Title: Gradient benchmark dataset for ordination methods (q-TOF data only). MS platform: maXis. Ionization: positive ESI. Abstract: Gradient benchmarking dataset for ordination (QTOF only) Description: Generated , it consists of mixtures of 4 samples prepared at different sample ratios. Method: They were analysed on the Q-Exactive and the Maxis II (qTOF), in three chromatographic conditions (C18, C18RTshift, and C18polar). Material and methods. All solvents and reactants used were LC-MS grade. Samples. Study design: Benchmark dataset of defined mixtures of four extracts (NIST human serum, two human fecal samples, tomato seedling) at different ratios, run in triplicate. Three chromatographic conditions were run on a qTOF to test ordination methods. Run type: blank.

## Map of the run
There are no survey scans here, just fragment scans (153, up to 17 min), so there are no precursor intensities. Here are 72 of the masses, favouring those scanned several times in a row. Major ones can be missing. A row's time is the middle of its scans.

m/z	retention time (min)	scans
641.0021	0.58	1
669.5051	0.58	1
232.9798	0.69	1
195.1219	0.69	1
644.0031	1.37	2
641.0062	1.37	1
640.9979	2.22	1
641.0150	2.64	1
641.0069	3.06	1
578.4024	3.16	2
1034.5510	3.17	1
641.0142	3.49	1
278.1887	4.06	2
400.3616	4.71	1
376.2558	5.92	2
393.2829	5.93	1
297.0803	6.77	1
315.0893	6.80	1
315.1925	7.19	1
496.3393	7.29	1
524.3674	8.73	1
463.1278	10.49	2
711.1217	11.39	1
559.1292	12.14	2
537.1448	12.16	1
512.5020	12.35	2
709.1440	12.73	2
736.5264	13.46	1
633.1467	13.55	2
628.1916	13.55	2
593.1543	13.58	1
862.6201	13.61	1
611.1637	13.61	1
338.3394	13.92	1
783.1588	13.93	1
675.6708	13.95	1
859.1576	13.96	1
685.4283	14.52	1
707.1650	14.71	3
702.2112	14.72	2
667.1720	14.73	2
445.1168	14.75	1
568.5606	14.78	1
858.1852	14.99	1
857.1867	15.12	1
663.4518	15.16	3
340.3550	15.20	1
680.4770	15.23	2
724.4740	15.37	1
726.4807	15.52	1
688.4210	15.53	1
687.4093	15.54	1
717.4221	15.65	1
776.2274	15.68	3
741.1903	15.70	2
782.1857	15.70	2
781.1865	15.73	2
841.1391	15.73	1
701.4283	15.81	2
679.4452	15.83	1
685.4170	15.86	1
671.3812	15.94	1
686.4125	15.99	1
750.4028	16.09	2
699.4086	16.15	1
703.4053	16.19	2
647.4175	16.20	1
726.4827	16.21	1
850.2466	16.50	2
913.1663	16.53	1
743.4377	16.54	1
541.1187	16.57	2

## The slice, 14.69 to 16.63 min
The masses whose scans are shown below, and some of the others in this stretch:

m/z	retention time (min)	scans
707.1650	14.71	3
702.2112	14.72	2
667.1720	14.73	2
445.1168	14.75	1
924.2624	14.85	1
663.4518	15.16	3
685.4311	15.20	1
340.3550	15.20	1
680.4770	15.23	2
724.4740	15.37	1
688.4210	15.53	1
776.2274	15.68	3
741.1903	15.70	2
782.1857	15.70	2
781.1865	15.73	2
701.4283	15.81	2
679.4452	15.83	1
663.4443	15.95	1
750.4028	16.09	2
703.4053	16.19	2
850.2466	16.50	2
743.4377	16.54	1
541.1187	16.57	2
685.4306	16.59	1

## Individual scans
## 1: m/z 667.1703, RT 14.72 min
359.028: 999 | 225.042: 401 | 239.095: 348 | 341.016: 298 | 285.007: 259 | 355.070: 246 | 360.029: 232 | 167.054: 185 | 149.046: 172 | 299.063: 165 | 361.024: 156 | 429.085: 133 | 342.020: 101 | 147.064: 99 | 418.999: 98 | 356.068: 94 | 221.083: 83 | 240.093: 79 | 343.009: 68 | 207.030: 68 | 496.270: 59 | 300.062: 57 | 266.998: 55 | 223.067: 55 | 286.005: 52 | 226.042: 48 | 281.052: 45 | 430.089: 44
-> Reads as siloxane background ion.

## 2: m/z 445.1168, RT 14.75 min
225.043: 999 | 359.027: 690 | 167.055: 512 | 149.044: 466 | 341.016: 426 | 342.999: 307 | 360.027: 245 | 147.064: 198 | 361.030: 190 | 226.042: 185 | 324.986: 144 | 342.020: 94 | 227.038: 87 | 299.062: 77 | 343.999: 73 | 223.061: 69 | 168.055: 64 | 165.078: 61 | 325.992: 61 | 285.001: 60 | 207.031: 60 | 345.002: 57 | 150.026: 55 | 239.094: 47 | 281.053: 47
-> Reads as siloxane background ion.

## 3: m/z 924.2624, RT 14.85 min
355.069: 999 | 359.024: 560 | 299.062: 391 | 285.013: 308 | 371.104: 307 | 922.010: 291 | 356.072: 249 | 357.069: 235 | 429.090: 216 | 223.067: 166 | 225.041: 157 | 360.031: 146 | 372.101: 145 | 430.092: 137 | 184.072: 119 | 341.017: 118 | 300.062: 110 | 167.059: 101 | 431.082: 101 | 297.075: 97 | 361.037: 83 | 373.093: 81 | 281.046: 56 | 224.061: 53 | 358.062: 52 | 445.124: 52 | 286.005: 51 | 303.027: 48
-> Reads as siloxane background ion.

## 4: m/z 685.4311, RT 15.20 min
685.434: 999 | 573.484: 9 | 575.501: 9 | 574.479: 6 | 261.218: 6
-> The ion is C42H63NaO4P+. This ion alone may not settle the call.

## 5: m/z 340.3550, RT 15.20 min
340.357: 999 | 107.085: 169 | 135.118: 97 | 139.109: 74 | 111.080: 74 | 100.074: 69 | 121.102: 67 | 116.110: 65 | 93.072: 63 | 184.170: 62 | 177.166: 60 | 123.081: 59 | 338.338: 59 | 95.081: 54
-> Tentative composition C22H46NO+. This scan alone may not settle the call.
Fragment ions:
  100.074: C5H10NO+
  107.085: C8H11+
  111.080: C7H11O+
  121.102: C9H13+
  135.118: C10H15+
  184.170: C11H22NO+ (C11H24 lost)
  340.357: C22H46NO+ (precursor)

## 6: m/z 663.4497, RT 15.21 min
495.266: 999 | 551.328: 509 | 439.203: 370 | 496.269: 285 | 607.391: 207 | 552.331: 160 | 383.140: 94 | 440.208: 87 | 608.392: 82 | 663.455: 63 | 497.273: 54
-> Likely Tris(2,4-di-tert-butylphenyl)phosphate, CC(C)(C)c1ccc(OP(=O)(Oc2ccc(C(C)(C)C)cc2C(C)(C)C)Oc2ccc(C(C)(C)C)cc2C(C)(C)C)c(C(C)(C)C)c1 (C42H63O4P, [M+H]+). Class: Organic phosphoric acids and derivatives.
Chance of each structure for C42H63O4P [M+H]+:
  Tris(2,4-di-tert-butylphenyl)phosphate, CC(C)(C)c1ccc(OP(=O)(Oc2ccc(C(C)(C)C)cc2C(C)(C)C)Oc2ccc(C(C)(C)C)cc2C(C)(C)C)c(C(C)(C)C)c1 0.84
  other 0.16
Fragment ions:
  383.140: C22H24O4P+
  439.203: C26H32O4P+
  495.266: C30H40O4P+ (C12H24 lost)
  551.328: C34H48O4P+ (C8H16 lost)
  607.391: C38H56O4P+ (C4H8 lost)
  663.455: C42H64O4P+ (precursor)

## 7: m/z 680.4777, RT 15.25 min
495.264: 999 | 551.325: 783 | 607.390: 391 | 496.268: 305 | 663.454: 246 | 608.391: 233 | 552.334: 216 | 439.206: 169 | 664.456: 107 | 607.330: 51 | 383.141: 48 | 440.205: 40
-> Appears at about the same time as scan 6, and together they fit one molecule, C42H63O4P, as [M+H]+ there and [M+NH4]+ here. That would make the ion C42H67NO4P+.
Fragment ions:
  383.141: C22H24O4P+
  439.206: C26H32O4P+
  495.264: C30H40O4P+ (C12H27N lost)
  551.325: C34H48O4P+ (C8H19N lost)
  607.390: C38H56O4P+ (C4H11N lost)
  608.391: C37H55NO4P+ (C5H12 lost)
  663.454: C42H64O4P+ (NH3 lost)

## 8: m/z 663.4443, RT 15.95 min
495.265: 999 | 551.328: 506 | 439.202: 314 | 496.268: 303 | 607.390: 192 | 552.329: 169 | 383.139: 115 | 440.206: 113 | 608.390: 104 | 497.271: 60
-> Likely Tris(2,4-di-tert-butylphenyl)phosphate, CC(C)(C)c1ccc(OP(=O)(Oc2ccc(C(C)(C)C)cc2C(C)(C)C)Oc2ccc(C(C)(C)C)cc2C(C)(C)C)c(C(C)(C)C)c1 (C42H63O4P, [M+H]+). Class: Organic phosphoric acids and derivatives.
Chance of each structure for C42H63O4P [M+H]+:
  Tris(2,4-di-tert-butylphenyl)phosphate, CC(C)(C)c1ccc(OP(=O)(Oc2ccc(C(C)(C)C)cc2C(C)(C)C)Oc2ccc(C(C)(C)C)cc2C(C)(C)C)c(C(C)(C)C)c1 0.84
  other 0.16
Fragment ions:
  383.139: C22H24O4P+
  439.202: C26H32O4P+
  495.265: C30H40O4P+ (C12H24 lost)
  551.328: C34H48O4P+ (C8H16 lost)
  607.390: C38H56O4P+ (C4H8 lost)

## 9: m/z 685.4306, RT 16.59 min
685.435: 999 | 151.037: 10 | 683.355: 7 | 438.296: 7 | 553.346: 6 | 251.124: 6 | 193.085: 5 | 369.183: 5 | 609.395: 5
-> Tentative composition C42H63NaO4P+. This ion alone may not settle the call.

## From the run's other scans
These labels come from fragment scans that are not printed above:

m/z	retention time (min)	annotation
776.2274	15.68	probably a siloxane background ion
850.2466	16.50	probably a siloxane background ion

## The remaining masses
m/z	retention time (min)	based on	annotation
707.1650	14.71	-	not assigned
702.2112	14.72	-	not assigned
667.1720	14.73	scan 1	probably a siloxane background ion
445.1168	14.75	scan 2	probably a siloxane background ion
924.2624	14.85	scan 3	probably a siloxane background ion
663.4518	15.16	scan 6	likely Tris(2,4-di-tert-butylphenyl)phosphate, C42H63O4P [M+H]+, usually a lab contaminant
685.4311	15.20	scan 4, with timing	probably [M+Na]+ of the molecule that gives 663.4518 (likely Tris(2,4-di-tert-butylphenyl)phosphate), usually a lab contaminant
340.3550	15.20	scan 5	tentatively C22H46NO+
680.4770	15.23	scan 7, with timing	probably [M+NH4]+ of the molecule that gives 663.4518 (likely Tris(2,4-di-tert-butylphenyl)phosphate), usually a lab contaminant
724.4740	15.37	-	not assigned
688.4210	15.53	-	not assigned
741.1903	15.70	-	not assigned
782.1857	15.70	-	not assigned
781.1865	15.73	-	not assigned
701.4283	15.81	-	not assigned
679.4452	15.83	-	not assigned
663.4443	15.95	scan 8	likely Tris(2,4-di-tert-butylphenyl)phosphate, C42H63O4P [M+H]+, usually a lab contaminant
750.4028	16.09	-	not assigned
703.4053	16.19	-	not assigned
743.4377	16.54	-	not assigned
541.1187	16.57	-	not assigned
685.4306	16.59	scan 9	tentatively C42H63NaO4P+

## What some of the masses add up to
- At 15.16 min, 3 masses probably come from one molecule, likely Tris(2,4-di-tert-butylphenyl)phosphate (C42H63O4P), usually a lab contaminant: 663.4518 [M+H]+, 685.4311 [M+Na]+ and 680.4770 [M+NH4]+.